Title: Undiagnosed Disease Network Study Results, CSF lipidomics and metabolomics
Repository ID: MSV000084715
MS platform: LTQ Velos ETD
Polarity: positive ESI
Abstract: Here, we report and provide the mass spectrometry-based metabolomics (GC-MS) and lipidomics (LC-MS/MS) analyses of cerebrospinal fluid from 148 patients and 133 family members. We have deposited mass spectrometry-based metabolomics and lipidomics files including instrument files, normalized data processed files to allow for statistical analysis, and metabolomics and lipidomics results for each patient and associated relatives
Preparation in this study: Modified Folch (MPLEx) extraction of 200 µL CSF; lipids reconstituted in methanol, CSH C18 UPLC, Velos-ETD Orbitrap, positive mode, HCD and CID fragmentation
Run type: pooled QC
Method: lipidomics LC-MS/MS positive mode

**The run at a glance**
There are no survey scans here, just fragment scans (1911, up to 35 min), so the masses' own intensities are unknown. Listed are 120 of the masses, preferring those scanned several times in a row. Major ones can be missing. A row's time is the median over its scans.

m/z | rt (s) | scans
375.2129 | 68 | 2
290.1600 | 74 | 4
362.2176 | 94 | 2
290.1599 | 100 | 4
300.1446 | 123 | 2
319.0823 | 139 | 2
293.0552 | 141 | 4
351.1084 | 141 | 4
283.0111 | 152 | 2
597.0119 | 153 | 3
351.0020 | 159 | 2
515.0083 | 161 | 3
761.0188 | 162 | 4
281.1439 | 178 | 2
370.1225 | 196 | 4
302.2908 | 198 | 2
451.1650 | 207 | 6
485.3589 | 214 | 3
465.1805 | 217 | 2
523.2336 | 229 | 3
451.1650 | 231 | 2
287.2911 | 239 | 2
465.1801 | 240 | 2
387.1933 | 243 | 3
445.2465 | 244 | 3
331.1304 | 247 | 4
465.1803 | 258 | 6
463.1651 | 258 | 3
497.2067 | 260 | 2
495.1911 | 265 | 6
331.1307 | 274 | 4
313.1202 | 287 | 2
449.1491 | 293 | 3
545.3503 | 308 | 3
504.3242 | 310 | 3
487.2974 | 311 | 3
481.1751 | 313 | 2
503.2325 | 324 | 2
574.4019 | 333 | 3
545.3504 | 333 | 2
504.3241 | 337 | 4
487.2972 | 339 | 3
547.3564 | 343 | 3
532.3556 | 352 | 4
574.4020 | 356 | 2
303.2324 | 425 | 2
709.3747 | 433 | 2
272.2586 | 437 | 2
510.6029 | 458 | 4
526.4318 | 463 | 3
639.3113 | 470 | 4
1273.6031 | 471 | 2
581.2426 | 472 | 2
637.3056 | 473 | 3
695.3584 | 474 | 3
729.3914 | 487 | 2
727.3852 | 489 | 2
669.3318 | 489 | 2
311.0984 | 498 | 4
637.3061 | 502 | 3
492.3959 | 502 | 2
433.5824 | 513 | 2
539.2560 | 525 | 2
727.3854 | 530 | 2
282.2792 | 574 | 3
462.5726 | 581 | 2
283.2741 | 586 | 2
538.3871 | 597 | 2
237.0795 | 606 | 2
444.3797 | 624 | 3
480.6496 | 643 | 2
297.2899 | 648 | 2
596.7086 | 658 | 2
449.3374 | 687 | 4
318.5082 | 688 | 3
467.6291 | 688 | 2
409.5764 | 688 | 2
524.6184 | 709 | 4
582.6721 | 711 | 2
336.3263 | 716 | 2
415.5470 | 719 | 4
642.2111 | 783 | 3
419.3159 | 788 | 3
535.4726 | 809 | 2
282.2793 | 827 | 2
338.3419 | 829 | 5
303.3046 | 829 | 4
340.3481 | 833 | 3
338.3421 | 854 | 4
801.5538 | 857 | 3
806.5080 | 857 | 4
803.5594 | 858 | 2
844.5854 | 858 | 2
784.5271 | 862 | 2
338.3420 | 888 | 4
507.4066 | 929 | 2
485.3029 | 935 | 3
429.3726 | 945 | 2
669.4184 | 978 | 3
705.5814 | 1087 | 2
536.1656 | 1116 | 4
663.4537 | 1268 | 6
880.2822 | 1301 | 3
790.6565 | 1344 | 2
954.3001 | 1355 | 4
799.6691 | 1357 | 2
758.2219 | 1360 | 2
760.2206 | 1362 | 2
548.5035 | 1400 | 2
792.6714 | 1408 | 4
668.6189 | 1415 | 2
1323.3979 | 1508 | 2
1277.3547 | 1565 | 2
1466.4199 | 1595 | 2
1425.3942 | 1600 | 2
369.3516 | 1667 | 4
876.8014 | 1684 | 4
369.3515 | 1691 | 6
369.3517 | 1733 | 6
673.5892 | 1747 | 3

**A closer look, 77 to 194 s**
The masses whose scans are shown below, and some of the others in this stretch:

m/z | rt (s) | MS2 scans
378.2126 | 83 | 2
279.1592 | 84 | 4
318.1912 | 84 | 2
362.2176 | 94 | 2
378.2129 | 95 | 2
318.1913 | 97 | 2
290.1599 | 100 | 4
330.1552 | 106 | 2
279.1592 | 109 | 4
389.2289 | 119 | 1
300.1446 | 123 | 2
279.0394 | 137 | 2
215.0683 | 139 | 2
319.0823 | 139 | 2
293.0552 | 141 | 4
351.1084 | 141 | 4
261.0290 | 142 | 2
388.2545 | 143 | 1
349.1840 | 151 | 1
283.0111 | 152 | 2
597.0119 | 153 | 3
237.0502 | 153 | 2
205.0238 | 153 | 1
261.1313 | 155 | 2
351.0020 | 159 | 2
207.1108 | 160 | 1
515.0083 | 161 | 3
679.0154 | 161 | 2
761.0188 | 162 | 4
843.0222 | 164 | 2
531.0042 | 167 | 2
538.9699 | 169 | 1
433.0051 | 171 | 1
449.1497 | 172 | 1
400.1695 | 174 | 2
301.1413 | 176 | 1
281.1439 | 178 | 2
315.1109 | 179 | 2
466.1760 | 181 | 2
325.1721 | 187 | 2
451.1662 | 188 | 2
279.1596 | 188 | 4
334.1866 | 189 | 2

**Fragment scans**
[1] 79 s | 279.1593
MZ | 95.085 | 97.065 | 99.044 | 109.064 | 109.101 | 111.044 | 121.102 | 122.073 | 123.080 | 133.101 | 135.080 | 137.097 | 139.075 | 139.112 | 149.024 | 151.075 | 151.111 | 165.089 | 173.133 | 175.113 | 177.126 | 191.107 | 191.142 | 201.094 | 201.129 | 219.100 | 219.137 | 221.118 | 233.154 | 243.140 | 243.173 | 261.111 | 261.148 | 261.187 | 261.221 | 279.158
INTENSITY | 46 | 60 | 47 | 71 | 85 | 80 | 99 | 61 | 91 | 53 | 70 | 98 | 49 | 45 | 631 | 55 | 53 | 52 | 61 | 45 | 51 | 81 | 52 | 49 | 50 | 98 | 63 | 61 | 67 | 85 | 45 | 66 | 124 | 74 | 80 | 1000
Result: C16H23O4+; most likely C16H22O4 as [M+H]+. No structure assigned.
Ranked candidates for C16H22O4 [M+H]+:
  Dibutyl phthalate, CCCCOC(=O)c1ccccc1C(=O)OCCCC, p=17%
  Octyl hydrogen phthalate, CCCCCCCCOC(=O)c1ccccc1C(=O)O, p=5%
  MEHP, CCCCC(CC)COC(=O)c1ccccc1C(=O)O, p=4%
  other, p=74%
Assigned peaks:
  m/z 95.085 C7H11+
  m/z 97.065 C6H9O+
  m/z 99.044 C5H7O2+
  m/z 109.064 C7H9O+
  m/z 109.101 C8H13+
  m/z 111.044 C6H7O2+
  m/z 121.102 C9H13+
  m/z 123.080 C8H11O+
  m/z 133.101 C10H13+
  m/z 135.080 C9H11O+
  m/z 137.097 C9H13O+
  m/z 139.075 C8H11O2+
  m/z 139.112 C9H15O+
  m/z 149.024 C8H5O3+
  m/z 151.075 C9H11O2+
  m/z 151.111 C10H15O+
  m/z 173.133 C13H17+
  m/z 191.107 C12H15O2+ (C4H8O2 lost)
  m/z 221.118 C13H17O3+ (C3H6O lost)
  m/z 233.154 C15H21O2+ (CH2O2 lost)
  m/z 261.148 C16H21O3+ (H2O lost)
  m/z 279.158 C16H23O4+ precursor

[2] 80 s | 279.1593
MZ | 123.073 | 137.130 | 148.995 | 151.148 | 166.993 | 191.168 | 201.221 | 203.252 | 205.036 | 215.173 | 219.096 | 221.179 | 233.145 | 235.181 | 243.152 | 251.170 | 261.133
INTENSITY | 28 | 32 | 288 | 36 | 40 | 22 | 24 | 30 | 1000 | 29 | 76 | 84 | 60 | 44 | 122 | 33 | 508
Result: The ion is C16H23O4+. A better scan would help confirm this. Some main peaks are unassigned, so the spectrum may be mixed.

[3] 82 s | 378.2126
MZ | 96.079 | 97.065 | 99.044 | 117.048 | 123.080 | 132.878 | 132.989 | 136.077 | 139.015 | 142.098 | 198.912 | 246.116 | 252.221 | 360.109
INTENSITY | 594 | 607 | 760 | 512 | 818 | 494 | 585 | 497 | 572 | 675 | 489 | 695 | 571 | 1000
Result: Tentative composition C17H32NO8+. A better scan would help confirm this.

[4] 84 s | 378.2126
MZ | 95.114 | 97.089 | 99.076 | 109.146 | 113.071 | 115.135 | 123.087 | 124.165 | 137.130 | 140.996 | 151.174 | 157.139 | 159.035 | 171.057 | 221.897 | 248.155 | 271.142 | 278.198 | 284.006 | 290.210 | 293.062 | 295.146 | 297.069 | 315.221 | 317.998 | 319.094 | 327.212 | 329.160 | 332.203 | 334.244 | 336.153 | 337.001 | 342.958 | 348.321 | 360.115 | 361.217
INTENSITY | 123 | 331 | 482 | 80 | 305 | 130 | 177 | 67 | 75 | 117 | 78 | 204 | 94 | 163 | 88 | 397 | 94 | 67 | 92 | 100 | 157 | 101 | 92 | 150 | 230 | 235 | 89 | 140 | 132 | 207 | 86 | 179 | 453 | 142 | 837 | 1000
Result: Tentative composition C17H32NO8+. A better scan would help confirm this. Some main peaks are unassigned, so the spectrum may be mixed.

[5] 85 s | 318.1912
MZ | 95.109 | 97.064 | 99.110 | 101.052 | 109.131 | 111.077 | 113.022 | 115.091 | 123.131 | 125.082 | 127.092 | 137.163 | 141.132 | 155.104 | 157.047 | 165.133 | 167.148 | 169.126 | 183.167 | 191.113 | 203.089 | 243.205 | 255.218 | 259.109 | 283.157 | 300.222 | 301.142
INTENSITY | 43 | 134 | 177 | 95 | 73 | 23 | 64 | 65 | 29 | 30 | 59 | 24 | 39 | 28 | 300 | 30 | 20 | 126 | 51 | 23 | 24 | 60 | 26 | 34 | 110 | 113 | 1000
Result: The ion is C15H28NO6+. A better scan would help confirm this. Some main peaks are unassigned, so the spectrum may be mixed.

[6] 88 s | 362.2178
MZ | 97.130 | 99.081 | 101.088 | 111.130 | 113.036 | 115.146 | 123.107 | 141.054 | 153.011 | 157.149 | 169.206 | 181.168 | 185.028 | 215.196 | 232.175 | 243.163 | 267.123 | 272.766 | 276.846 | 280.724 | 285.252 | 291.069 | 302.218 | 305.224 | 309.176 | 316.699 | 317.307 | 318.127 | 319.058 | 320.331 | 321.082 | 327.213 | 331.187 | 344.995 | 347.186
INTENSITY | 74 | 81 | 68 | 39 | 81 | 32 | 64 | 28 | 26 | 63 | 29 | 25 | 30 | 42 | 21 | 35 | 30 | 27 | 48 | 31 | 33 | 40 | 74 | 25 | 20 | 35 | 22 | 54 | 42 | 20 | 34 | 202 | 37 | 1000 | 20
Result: Tentative composition C17H32NO7+. A better scan would help confirm this. Some main peaks are unassigned, so the spectrum may be mixed.

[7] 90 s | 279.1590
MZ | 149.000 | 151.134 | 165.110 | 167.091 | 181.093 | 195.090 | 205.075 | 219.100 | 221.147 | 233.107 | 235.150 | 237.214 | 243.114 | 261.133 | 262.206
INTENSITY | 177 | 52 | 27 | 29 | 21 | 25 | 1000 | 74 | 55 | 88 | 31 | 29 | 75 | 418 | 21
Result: The ion is C16H23O4+. A better scan would help confirm this. Some main peaks are unassigned, so the spectrum may be mixed.

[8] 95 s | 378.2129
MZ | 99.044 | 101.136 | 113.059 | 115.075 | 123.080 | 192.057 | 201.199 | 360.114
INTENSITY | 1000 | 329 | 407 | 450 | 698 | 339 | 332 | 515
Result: C17H32NO8+; most likely C17H28O8 as [M+NH4]+. No structure assigned. A better scan would help confirm this.
Assigned peaks:
  m/z 99.044 C5H7O2+
  m/z 113.059 C6H9O2+
  m/z 115.075 C6H11O2+
  m/z 123.080 C8H11O+
  m/z 192.057 C14H8O+•

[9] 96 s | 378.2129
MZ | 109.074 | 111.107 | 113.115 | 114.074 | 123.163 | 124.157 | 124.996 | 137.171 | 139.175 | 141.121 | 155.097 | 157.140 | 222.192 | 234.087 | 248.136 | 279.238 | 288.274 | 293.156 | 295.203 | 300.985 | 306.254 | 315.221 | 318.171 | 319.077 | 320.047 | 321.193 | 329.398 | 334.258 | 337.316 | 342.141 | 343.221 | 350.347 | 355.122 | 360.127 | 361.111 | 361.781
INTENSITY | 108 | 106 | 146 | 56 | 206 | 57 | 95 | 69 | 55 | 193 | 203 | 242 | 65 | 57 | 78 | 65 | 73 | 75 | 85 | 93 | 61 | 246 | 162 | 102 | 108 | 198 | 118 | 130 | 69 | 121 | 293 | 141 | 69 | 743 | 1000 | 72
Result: Tentative composition C17H32NO8+. A better scan would help confirm this. Some main peaks are unassigned, so the spectrum may be mixed.

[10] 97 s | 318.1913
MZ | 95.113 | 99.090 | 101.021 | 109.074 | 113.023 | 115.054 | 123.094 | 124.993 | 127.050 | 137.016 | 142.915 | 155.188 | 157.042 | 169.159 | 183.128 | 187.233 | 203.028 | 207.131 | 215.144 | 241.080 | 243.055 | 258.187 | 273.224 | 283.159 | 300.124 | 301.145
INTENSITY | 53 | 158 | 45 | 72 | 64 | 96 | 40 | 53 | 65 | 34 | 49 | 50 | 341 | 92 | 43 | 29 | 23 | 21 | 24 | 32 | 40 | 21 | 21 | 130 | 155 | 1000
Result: The ion is C15H28NO6+. A better scan would help confirm this. Some main peaks are unassigned, so the spectrum may be mixed.

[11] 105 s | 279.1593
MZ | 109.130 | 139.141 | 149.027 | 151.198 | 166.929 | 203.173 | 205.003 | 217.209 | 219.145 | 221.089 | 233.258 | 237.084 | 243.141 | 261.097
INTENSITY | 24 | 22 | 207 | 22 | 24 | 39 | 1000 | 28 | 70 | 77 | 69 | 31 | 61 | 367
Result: The ion is C16H23O4+. A better scan would help confirm this. Some main peaks are unassigned, so the spectrum may be mixed.

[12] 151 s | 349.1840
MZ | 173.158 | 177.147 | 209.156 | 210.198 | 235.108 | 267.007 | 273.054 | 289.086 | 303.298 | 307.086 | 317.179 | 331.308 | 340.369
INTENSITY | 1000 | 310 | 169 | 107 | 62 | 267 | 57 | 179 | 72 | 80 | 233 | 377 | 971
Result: Tentative composition C14H30NaO8+. This ion alone may not settle the call.

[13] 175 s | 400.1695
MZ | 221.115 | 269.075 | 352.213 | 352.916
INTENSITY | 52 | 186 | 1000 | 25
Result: Tentative composition C21H26N3O3S+. A better scan would help confirm this.

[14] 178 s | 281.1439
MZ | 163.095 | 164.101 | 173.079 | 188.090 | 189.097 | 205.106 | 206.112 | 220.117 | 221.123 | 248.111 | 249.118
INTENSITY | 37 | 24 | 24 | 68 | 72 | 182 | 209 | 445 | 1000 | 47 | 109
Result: Mass differences fit CH4O to 249.118, C2H4O2 to 221.123, C2H5NO2 to 206.112. No confident formula. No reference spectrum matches.

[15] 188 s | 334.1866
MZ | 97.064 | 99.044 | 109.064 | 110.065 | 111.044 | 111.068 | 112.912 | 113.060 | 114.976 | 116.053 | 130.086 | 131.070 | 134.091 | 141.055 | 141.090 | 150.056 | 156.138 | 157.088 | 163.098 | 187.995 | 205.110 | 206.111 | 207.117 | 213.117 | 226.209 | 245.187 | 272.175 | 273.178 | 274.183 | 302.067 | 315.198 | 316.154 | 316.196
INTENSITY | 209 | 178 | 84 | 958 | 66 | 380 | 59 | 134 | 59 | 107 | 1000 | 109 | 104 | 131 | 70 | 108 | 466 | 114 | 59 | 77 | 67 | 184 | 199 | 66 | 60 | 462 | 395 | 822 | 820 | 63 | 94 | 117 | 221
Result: Tentative composition C15H28NO7+. The call may need more than this one scan.

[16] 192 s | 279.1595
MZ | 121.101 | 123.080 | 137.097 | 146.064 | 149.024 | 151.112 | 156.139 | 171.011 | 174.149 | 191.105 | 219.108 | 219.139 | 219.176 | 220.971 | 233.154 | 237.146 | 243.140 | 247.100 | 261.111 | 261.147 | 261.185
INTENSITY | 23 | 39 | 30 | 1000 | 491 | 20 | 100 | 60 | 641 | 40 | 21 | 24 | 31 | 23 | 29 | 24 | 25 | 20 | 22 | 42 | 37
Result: The ion is C16H23O4+. A better scan would help confirm this.

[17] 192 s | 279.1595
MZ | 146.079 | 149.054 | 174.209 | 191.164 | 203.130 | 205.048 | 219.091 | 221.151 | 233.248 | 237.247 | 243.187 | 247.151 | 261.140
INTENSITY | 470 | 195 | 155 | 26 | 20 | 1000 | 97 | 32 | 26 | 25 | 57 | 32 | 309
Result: Tentative composition C16H23O4+. A better scan would help confirm this. Some main peaks are unassigned, so the spectrum may be mixed.

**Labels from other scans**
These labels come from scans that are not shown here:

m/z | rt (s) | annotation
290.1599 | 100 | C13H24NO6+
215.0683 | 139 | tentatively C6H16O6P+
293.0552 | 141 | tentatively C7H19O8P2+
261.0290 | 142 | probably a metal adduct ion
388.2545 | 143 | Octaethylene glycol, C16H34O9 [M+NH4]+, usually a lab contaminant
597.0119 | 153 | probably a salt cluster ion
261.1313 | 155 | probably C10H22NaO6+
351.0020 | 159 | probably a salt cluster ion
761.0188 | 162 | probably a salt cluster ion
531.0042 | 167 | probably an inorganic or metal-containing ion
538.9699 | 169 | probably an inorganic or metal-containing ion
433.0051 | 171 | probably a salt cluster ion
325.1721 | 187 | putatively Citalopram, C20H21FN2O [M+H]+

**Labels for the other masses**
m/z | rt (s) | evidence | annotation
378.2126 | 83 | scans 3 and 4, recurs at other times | tentatively C17H32NO8+ (perhaps background, or a peak's tail)
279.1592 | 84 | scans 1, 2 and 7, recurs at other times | probably C16H22O4 [M+H]+ (perhaps background, or a peak's tail)
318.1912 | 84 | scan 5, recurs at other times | probably C15H28NO6+ (the spectrum may be mixed) (perhaps background, or a peak's tail)
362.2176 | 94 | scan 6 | tentatively C17H32NO7+ (the spectrum may be mixed)
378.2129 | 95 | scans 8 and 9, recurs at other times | probably C17H28O8 [M+NH4]+ (perhaps background, or a peak's tail)
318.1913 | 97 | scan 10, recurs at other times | probably C15H28NO6+ (the spectrum may be mixed) (perhaps background, or a peak's tail)
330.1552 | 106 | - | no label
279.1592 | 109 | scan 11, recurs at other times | probably C16H23O4+ (the spectrum may be mixed) (perhaps background, or a peak's tail)
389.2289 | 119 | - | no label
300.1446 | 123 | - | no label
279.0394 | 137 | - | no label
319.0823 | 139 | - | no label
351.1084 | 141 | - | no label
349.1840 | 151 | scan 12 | tentatively C14H30NaO8+
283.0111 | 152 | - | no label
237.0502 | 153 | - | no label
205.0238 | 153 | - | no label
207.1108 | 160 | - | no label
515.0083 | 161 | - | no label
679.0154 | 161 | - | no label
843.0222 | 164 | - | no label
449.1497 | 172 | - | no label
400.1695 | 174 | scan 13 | tentatively C21H26N3O3S+
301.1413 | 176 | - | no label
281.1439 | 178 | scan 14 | no label
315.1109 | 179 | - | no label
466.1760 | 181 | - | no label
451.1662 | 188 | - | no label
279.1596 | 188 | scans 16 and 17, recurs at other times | probably C16H23O4+ (perhaps background, or a peak's tail)
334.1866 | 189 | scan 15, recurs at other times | tentatively C15H28NO7+ (perhaps background, or a peak's tail)